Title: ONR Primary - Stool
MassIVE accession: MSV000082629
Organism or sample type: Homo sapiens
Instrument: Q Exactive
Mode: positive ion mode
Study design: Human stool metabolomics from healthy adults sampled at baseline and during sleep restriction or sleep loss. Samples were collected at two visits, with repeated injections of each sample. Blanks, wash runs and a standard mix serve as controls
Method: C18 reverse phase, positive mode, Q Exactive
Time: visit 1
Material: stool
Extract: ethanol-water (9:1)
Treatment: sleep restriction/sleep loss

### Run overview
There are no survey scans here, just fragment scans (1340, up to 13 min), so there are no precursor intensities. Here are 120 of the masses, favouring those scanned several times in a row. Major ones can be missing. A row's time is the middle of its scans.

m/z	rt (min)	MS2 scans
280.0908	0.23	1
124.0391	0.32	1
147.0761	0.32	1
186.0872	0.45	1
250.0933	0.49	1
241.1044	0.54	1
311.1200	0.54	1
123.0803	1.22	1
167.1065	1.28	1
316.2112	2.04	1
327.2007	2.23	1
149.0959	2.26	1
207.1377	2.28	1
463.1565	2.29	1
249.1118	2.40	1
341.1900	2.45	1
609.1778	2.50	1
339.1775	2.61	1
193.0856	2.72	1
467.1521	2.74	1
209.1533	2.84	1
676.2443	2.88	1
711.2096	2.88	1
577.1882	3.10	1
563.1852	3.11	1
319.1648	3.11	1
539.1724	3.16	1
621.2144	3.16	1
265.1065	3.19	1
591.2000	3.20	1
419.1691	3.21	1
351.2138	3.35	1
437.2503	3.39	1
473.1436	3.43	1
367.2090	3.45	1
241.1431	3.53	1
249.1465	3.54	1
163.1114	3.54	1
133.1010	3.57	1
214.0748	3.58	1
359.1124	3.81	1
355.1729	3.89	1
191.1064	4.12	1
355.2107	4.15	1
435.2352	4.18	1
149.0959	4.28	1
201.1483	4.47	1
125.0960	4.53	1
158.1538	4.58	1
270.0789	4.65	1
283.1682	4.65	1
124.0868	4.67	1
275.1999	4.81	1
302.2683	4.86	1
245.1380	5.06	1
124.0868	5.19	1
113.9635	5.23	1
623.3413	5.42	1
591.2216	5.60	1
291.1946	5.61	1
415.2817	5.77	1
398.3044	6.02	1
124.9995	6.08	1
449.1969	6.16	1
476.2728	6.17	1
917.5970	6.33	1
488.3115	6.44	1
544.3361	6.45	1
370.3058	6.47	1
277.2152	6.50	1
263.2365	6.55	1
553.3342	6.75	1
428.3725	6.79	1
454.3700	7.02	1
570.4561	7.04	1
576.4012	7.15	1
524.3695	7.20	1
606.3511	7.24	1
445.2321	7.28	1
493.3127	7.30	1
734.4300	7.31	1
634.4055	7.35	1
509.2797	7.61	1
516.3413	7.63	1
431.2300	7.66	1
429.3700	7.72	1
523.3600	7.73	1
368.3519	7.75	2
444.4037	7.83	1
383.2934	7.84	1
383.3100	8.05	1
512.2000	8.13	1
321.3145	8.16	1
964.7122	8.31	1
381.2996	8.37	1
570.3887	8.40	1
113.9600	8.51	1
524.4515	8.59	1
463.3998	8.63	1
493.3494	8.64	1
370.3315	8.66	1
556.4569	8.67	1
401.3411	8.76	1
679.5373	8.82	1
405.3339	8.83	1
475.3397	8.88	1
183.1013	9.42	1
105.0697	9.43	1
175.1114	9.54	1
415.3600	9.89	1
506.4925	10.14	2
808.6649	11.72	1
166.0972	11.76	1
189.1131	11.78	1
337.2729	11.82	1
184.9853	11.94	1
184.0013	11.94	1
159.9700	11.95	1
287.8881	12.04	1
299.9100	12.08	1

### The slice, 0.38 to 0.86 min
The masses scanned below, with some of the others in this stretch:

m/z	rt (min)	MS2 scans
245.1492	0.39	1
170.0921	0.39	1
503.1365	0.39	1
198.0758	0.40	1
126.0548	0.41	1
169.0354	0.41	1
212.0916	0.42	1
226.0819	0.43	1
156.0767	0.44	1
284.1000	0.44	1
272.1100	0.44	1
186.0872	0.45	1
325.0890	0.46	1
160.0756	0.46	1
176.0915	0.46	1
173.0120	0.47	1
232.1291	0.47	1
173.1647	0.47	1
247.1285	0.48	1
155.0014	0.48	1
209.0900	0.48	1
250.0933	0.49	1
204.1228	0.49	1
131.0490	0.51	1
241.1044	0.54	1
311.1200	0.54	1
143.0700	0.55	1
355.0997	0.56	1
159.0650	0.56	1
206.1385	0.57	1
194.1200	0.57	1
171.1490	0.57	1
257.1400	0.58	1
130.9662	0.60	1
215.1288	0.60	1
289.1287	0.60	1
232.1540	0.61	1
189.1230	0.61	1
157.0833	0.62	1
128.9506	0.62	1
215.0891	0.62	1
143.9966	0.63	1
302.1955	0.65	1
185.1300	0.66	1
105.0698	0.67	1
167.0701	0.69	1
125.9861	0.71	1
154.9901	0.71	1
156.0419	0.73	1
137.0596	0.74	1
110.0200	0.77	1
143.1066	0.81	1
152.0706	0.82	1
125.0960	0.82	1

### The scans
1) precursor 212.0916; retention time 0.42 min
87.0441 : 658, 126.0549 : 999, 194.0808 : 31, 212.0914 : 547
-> Likely formula C10H13NO4 ([M+H]+, ion C10H14NO4+). (p = 0.91).
Annotated peaks:
- 87.0441: C4H7O2+
- 126.0549: C6H8NO2+
- 212.0914: C10H14NO4+ (precursor)
Structure candidates for C10H13NO4 [M+H]+, most likely first:
- 12% 4-(3-hydroxy-2-methyl-4-oxo-1-pyridinyl)butanoic acid, Cc1c(O)c(=O)ccn1CCCC(=O)O
- 4% 4-[5-hydroxy-2-(hydroxymethyl)pyridin-1-ium-1-yl]butanoate, O=C([O-])CCC[n+]1cc(O)ccc1CO
- 84% something else

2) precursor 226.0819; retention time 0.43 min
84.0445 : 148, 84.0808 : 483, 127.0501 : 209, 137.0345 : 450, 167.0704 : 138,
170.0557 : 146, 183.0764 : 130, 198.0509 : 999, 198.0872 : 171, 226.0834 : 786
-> Ion formula C9H12N3O4+; adduct and structure open. (p = 0.98).
Annotated peaks:
- 84.0445: C4H6NO+
- 84.0808: C5H10N+
- 127.0501: C5H7N2O2+
- 137.0345: C6H5N2O2+
- 170.0557: C6H8N3O3+
- 183.0764: C8H11N2O3+
- 198.0509: C7H8N3O4+
- 198.0872: C8H12N3O3+
- 226.0834: C9H12N3O4+ (precursor)

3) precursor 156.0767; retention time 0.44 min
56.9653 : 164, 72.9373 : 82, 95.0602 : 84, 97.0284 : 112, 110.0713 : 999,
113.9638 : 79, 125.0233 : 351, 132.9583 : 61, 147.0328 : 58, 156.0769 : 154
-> [M+H]+ of C6H9N3O2; best candidate, uncertain: histidine, NC(Cc1c[nH]cn1)C(=O)O. (p = 0.56).
Annotated peaks:
- 95.0602: C5H7N2+
- 97.0284: C5H5O2+
- 110.0713: C5H8N3+
- 156.0769: C6H10N3O2+ (precursor)
Structure candidates for C6H9N3O2 [M+H]+, most likely first:
- 56% histidine, NC(Cc1c[nH]cn1)C(=O)O
- 6% 3-Imidazolyl-alanine, NC(Cc1ncc[nH]1)C(=O)O
- 4% Cc1ncc(N)n1CC(=O)O (in silico)
- 34% something else

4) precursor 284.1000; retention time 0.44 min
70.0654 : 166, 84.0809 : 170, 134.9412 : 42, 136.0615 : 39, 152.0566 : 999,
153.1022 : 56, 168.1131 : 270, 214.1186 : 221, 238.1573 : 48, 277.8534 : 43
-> Low-mass fragments fit 153.1022 C8H13N2O+, 84.0809 C5H10N+, 70.0654 C4H8N+. No formula scored well. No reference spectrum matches.

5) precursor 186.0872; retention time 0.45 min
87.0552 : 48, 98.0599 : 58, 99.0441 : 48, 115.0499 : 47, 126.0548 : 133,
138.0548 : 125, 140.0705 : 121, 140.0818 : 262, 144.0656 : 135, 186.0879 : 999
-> Tentative composition C7H12N3O3+. (p = 0.78).
Annotated peaks:
- 87.0552: C3H7N2O+
- 98.0599: C5H8NO+
- 99.0441: C5H7O2+
- 115.0499: C4H7N2O2+
- 126.0548: C6H8NO2+
- 140.0818: C6H10N3O+
- 144.0656: C6H10NO3+
- 186.0879: C7H12N3O3+ (precursor)

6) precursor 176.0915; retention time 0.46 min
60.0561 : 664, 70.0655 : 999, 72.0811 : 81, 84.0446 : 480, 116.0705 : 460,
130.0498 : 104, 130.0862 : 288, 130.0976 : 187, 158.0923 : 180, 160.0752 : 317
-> Likely formula C7H13NO4 ([M+H]+, ion C7H14NO4+). (p = 0.92). Likely class: Carboxylic acids and derivatives.
Annotated peaks:
- 70.0655: C4H8N+
- 72.0811: C4H10N+
- 84.0446: C4H6NO+
- 116.0705: C5H10NO2+
- 130.0498: C5H8NO3+
- 130.0862: C6H12NO2+

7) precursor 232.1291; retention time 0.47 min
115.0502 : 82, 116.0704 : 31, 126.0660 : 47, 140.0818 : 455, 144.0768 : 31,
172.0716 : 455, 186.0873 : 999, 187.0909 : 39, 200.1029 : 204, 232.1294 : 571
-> Tentative composition C9H18N3O4+. (p = 0.65).
Annotated peaks:
- 115.0502: C4H7N2O2+
- 126.0660: C5H8N3O+
- 140.0818: C6H10N3O+
- 172.0716: C6H10N3O3+
- 186.0873: C7H12N3O3+
- 200.1029: C8H14N3O3+
- 232.1294: C9H18N3O4+ (precursor)

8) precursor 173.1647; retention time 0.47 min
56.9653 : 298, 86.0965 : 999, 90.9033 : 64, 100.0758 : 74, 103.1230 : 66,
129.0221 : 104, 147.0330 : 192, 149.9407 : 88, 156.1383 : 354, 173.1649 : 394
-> Likely formula C9H20N2O ([M+H]+, ion C9H21N2O+). (p = 0.95).
Annotated peaks:
- 86.0965: C5H12N+
- 100.0758: C5H10NO+
- 103.1230: C5H15N2+
- 156.1383: C9H18NO+
- 173.1649: C9H21N2O+ (precursor)
Structure candidates for C9H20N2O [M+H]+, most likely first:
- 11% N-(5-aminopentyl)butanamide, CCCC(=O)NCCCCCN (in silico)
- 5% N-(5-aminopentyl)-2-methylpropanamide, CC(C)C(=O)NCCCCCN
- 84% something else

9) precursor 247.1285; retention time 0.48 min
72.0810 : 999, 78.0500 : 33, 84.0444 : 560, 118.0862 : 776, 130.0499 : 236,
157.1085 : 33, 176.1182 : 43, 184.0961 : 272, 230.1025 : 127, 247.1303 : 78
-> Likely gamma-glutamylvaline, CC(C)C(NC(=O)CCC(N)C(=O)O)C(=O)O (C10H18N2O5, [M+H]+). (p = 0.71). Likely class: Carboxylic acids and derivatives.
Annotated peaks:
- 72.0810: C4H10N+ valine immonium
- 84.0444: C4H6NO+
- 118.0862: C5H12NO2+ (piece *NC(C(=O)O)C(C)C)
- 130.0499: C5H8NO3+ (piece *C(=O)CCC(N)C(=O)O)
- 184.0961: C9H14NO3+
- 230.1025: C10H16NO5+
- 247.1303: C10H19N2O5+ (precursor)
Structure candidates for C10H18N2O5 [M+H]+, most likely first:
- 71% gamma-glutamylvaline, CC(C)C(NC(=O)CCC(N)C(=O)O)C(=O)O
- 4% 2-amino-5-[[(1S)-1-carboxybutyl]amino]-5-oxopentanoic acid, CCCC(NC(=O)CCC(N)C(=O)O)C(=O)O
- 25% something else

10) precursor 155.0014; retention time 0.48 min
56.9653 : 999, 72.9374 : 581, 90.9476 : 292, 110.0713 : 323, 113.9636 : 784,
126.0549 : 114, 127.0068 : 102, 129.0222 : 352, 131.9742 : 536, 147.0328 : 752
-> Reads as calcium adduct ion (CaC5H7O3+). (p = 0.52)

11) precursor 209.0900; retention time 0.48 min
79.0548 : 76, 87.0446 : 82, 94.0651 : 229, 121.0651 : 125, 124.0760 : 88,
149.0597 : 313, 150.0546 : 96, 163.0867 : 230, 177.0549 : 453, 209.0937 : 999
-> Low-mass fragments fit 124.0760 C7H10NO+, 94.0651 C6H8N+, 87.0446 C4H7O2+, 79.0548 C6H7+. No formula scored well. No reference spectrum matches.

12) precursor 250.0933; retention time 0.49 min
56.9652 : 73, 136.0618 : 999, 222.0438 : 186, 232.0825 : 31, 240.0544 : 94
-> Low-mass fragments fit 136.0618 C5H6N5+. Candidate ion formulas, none certain: C10H12N5O3+ 0.67. Top candidate: [M+H]+ of C10H11N5O3. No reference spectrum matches.

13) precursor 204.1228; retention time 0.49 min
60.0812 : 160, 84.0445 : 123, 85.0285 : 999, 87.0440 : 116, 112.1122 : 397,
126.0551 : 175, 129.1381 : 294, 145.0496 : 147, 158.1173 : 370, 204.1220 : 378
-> Ion formula C9H18NO4+; adduct and structure open. (p = 1.00).
Annotated peaks:
- 60.0812: C3H10N+
- 84.0445: C4H6NO+
- 85.0285: C4H5O2+
- 87.0440: C4H7O2+
- 112.1122: C7H14N+
- 126.0551: C6H8NO2+
- 145.0496: C6H9O4+
- 158.1173: C8H16NO2+
- 204.1220: C9H18NO4+ (precursor)

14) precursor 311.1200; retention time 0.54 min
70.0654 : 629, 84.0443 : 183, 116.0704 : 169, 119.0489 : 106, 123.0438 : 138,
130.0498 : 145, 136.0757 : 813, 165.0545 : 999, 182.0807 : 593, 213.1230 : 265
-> Tentative composition C12H20N2NaO6+. The call may need more than this one scan. (p = 0.59).
Annotated peaks:
- 70.0654: C4H8N+
- 84.0443: C4H6NO+
- 116.0704: C5H10NO2+
- 119.0489: C8H7O+
- 123.0438: C7H7O2+
- 130.0498: C5H8NO3+
- 136.0757: C8H10NO+
- 165.0545: C9H9O3+
- 182.0807: C9H12NO3+
- 213.1230: C10H17N2O3+
Structure candidates for C12H20N2O6 [M+Na]+, most likely first:
- 10% CC(=O)NC(CCC(=O)NC(C(=O)O)C(C)C)C(=O)O (in silico)
- 5% CCCC(NC(=O)CCC(NC(C)=O)C(=O)O)C(=O)O
- 85% something else

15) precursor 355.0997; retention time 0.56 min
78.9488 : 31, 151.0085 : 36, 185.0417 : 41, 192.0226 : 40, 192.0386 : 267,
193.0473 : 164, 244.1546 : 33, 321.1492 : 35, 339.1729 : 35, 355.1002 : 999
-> Tentative composition C14H20NaO9+. This scan alone may not settle the call. (p = 0.90).
Annotated peaks:
- 185.0417: C6H10NaO5+
- 192.0386: C8H9NaO4+•
- 193.0473: C8H10NaO4+
- 355.1002: C14H20NaO9+ (precursor)
Structure candidates for C14H20O9 [M+Na]+, most likely first:
- 8% COc1ccc(O)c(OC2OC(CO)C(O)C(O)C2O)c1OC
- 7% Koaburaside, COc1cc(OC2OC(CO)C(O)C(O)C2O)cc(OC)c1O
- 7% COc1c(OC2OC(CO)C(O)C(O)C2O)ccc(CO)c1O
- 3% COc1c(OC2OC(CO)C(O)C(O)C2O)cc(C)c(O)c1O (in silico)
- 75% something else

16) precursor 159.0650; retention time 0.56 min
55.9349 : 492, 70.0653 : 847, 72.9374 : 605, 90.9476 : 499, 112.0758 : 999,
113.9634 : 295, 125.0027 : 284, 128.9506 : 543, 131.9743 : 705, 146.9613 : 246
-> No formula scored well. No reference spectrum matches.

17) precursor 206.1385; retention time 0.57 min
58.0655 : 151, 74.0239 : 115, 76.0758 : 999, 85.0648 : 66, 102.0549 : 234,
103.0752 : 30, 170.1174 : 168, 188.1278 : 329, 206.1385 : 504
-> C9H19NO4, seen as [M+H]+. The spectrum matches Dexpanthenol, CC(C)(CO)C(O)C(=O)NCCCO (MSI level 2).
Annotated peaks:
- 58.0655: C3H8N+
- 74.0239: C2H4NO2+
- 76.0758: C3H10NO+
- 85.0648: C5H9O+
- 102.0549: C4H8NO2+ (piece *C(=O)NCCCO)
- 103.0752: C5H11O2+ (piece *C(O)C(C)(C)CO)
- 170.1174: C9H16NO2+
- 188.1278: C9H18NO3+
- 206.1385: C9H20NO4+ (precursor)

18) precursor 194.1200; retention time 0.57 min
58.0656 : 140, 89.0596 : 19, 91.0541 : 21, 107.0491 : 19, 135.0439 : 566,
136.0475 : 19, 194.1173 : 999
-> Likely formula C11H15NO2 ([M+H]+, ion C11H16NO2+). (p = 0.82).
Annotated peaks:
- 58.0656: C3H8N+
- 135.0439: C8H7O2+
- 194.1173: C11H16NO2+ (precursor)
Structure candidates for C11H15NO2 [M+H]+, most likely first:
- 20% Butyl 4-aminobenzoate, CCCCOC(=O)c1ccc(N)cc1
- 4% pentyl pyridine-4-carboxylate, CCCCCOC(=O)c1ccncc1
- 76% something else

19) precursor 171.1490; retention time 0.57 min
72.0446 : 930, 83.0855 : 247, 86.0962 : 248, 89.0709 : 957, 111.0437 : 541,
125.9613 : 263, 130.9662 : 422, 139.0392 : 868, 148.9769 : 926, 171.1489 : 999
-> [M+H]+ of C9H18N2O; best candidate, uncertain: 3-Cyclohexyl-1,1-dimethylurea, CN(C)C(=O)NC1CCCCC1.

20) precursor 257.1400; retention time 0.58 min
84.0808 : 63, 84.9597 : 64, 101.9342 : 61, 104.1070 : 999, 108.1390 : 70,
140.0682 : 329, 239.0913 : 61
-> Low-mass fragments fit 104.1070 C5H14NO+, 84.0808 C5H10N+. No formula scored well. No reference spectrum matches.

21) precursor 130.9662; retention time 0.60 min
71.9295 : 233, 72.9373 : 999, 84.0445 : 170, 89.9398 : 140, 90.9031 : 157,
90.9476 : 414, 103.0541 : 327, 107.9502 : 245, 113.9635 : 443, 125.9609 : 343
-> Likely inorganic or metal-containing ion. (p = 0.80)

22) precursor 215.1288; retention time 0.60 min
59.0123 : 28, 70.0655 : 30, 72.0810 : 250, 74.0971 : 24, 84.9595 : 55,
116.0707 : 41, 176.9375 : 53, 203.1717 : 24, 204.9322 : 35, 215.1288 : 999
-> Low-mass fragments fit 72.0810 C4H10N+, 70.0655 C4H8N+, 59.0123 C2H3O2+. Candidate ion formulas, none certain: C12H15N4+ 0.17. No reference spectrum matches.

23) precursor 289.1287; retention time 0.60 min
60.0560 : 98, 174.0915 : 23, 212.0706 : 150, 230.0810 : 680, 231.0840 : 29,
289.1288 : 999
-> Tentative composition C14H17N4O3+. (p = 0.63).
Annotated peaks:
- 212.0706: C13H10NO2+
- 230.0810: C13H12NO3+
- 289.1288: C14H17N4O3+ (precursor)

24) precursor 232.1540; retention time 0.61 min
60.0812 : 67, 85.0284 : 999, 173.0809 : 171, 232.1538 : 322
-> CAR 4:0, C11H21NO4, [M+H]+; acylcarnitine by its class-specific fragments.
Annotated peaks:
- 60.0812: C3H10N+
- 85.0284: C4H5O2+
- 173.0809: C8H13O4+
- 232.1538: C11H22NO4+ (precursor)

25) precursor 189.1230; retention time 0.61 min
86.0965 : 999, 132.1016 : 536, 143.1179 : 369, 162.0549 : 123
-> Likely formula C8H16N2O3 ([M+H]+, ion C8H17N2O3+). (p = 0.97). Likely class: Carboxylic acids and derivatives.
Annotated peaks:
- 86.0965: C5H12N+
- 132.1016: C6H14NO2+
- 143.1179: C7H15N2O+
Structure candidates for C8H16N2O3 [M+H]+, most likely first:
- 16% Gly-Ile, CCC(C)C(NC(=O)CN)C(=O)O
- 12% Gly-Leu, CC(C)CC(NC(=O)CN)C(=O)O
- 72% something else

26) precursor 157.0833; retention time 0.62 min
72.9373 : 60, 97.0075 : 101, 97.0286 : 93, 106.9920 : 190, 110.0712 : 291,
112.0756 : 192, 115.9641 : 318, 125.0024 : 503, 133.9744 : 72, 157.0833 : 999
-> Tentative composition C6H14NaO3+. The call may need more than this one scan.

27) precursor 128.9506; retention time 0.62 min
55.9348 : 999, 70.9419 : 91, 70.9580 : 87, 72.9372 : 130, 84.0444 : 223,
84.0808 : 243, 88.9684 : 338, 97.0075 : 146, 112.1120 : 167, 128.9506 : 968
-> Likely inorganic or metal-containing ion. (p = 0.80)

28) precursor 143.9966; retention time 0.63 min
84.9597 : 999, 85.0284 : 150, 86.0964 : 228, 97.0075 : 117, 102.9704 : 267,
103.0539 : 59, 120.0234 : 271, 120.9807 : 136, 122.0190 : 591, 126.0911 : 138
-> Likely inorganic or metal-containing ion. This scan alone may not settle the call. (p = 0.78)

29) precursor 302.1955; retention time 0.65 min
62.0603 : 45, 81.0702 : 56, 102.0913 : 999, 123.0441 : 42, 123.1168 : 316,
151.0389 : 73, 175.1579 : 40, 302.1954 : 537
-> [M+H]+ of C15H27NO5; best candidate, uncertain: CC1(C)CC(OC(=O)CCC(=O)O)CC(C)(C)N1CCO. (p = 0.64).
Annotated peaks:
- 62.0603: C2H8NO+
- 81.0702: C6H9+
- 102.0913: C5H12NO+
- 123.0441: C7H7O2+
- 123.1168: C9H15+
- 151.0389: C8H7O3+
- 302.1954: C15H28NO5+ (precursor)
Structure candidates for C15H27NO5 [M+H]+, most likely first:
- 64% CC1(C)CC(OC(=O)CCC(=O)O)CC(C)(C)N1CCO
- 5% CC1(C)CC(O)CC(C)(C)N1CCOC(=O)CCC(=O)O
- 4% CCON1C(C)(C)CC(OC(=O)CCC(=O)O)CC1(C)C
- 3% CC(O)N1C(C)(C)CC(OC(=O)CCC(=O)O)CC1(C)C
- 24% something else

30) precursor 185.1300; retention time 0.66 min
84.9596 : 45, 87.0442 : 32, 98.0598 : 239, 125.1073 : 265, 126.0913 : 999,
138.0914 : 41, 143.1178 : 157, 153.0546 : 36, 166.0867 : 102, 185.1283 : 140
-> Low-mass fragments fit 143.1178 C7H15N2O+, 126.0913 C7H12NO+, 125.1073 C7H13N2+, 98.0598 C5H8NO+. No formula scored well. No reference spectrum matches.

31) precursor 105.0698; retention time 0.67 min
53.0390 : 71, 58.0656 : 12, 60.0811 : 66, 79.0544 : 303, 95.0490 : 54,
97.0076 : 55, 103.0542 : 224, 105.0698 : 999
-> Ion formula C8H9+; adduct and structure open.

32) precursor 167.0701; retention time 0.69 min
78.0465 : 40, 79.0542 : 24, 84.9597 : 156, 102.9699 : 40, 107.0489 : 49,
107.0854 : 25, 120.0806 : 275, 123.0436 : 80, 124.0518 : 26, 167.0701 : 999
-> Mass differences fit C2H4O2 to 107.0489. Low-mass fragments fit 107.0854 C8H11+, 107.0489 C7H7O+, 79.0542 C6H7+. No formula scored well. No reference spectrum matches.

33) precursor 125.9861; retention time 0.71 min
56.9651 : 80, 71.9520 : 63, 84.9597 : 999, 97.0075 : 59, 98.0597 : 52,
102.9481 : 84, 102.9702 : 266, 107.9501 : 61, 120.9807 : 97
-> Reads as calcium adduct ion (CaC3H4NO2+). (p = 0.65)

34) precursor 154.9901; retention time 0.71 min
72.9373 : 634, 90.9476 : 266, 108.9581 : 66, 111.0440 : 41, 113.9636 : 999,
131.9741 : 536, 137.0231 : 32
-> Likely inorganic or metal-containing ion. (p = 0.80)

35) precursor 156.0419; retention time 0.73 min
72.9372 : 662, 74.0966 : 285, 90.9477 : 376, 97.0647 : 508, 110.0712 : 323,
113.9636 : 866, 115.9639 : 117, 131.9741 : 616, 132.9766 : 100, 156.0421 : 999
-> Tentative composition C8H7NNaO+. Another ion of the same compound would help confirm this. Much of the strong signal is not assigned to this ion.

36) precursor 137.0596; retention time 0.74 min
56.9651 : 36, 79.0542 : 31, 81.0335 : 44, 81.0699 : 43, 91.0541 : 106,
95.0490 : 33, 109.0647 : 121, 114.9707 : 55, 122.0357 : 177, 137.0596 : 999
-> Ion formula C8H9O2+; adduct and structure open. (p = 1.00).
Annotated peaks:
- 79.0542: C6H7+
- 81.0335: C5H5O+
- 81.0699: C6H9+
- 91.0541: C7H7+
- 95.0490: C6H7O+
- 109.0647: C7H9O+
- 122.0357: C7H6O2+•
- 137.0596: C8H9O2+ (precursor)

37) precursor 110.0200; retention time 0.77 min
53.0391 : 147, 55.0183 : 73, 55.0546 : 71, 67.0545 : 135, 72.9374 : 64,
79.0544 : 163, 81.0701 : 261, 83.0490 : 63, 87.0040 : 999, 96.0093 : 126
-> Likely inorganic or metal-containing ion. This scan alone may not settle the call. (p = 0.90)

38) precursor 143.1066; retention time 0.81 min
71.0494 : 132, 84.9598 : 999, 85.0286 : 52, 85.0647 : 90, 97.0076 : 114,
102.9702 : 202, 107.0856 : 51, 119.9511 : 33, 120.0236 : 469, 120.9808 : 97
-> Ion formula C8H15O2+; adduct and structure open. Much of the strong signal is not assigned to this ion.

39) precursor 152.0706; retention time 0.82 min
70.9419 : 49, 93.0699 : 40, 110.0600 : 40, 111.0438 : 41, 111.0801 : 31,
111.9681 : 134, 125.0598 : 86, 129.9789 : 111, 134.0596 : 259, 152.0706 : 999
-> Ion formula C8H10NO2+; adduct and structure open. (p = 1.00).
Annotated peaks:
- 93.0699: C7H9+
- 110.0600: C6H8NO+
- 111.0438: C6H7O2+
- 125.0598: C7H9O2+
- 134.0596: C8H8NO+
- 152.0706: C8H10NO2+ (precursor)

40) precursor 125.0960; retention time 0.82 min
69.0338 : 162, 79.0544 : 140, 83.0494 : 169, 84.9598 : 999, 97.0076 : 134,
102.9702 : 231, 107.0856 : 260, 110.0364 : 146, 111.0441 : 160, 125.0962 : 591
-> Likely formula C8H12O ([M+H]+, ion C8H13O+). Much of the strong signal is not assigned to this ion.

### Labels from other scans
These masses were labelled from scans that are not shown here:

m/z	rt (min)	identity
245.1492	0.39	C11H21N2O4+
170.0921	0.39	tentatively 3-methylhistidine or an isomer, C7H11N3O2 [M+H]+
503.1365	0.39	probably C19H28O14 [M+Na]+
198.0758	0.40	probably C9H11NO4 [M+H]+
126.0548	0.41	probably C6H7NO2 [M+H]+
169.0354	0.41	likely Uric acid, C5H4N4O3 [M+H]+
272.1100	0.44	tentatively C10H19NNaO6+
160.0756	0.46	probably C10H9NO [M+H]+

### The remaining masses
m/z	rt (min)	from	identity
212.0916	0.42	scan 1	probably C10H13NO4 [M+H]+
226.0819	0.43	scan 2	C9H12N3O4+
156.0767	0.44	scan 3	tentatively histidine, C6H9N3O2 [M+H]+
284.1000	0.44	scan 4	unknown
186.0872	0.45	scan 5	tentatively C7H12N3O3+
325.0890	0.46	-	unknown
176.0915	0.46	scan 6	probably C7H13NO4 [M+H]+
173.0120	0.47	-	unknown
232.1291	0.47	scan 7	tentatively C9H18N3O4+
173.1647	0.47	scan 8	probably C9H20N2O [M+H]+
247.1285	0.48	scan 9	likely gamma-glutamylvaline, C10H18N2O5 [M+H]+
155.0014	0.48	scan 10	probably a calcium adduct ion
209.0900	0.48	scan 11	unknown
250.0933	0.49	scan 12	unknown
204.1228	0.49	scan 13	C9H18NO4+
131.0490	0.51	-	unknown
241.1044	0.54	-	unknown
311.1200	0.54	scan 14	tentatively C12H20N2NaO6+
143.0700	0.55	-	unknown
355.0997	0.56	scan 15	tentatively C14H20NaO9+
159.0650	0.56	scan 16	unknown
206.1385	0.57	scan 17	putatively Dexpanthenol, C9H19NO4 [M+H]+
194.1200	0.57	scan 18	probably C11H15NO2 [M+H]+
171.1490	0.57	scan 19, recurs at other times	tentatively 3-Cyclohexyl-1,1-dimethylurea, C9H18N2O [M+H]+ (perhaps background, or a peak's tail)
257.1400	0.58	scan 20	unknown
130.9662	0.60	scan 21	probably an inorganic or metal-containing ion
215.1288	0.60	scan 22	unknown
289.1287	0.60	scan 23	tentatively C14H17N4O3+
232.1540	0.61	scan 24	CAR 4:0, C11H21NO4 [M+H]+
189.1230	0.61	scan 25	probably C8H16N2O3 [M+H]+
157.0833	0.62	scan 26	tentatively C6H14NaO3+
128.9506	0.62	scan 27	probably an inorganic or metal-containing ion
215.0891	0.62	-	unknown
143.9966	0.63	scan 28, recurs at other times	probably an inorganic or metal-containing ion (perhaps background, or a peak's tail)
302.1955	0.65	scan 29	tentatively CC1(C)CC(OC(=O)CCC(=O)O)CC(C)(C)N1CCO, C15H27NO5 [M+H]+, usually a lab contaminant
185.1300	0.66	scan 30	unknown
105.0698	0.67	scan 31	probably C8H9+
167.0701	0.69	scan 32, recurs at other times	unknown (perhaps background, or a peak's tail)
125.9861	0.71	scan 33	probably a calcium adduct ion
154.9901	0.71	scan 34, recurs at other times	probably an inorganic or metal-containing ion (perhaps background, or a peak's tail)
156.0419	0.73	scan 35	tentatively C8H7NNaO+ (the spectrum may be mixed)
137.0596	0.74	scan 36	C8H9O2+
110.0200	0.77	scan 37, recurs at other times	probably an inorganic or metal-containing ion (perhaps background, or a peak's tail)
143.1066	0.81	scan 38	probably C8H15O2+ (the spectrum may be mixed)
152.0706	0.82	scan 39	C8H10NO2+
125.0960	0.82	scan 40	probably C8H12O [M+H]+ (the spectrum may be mixed)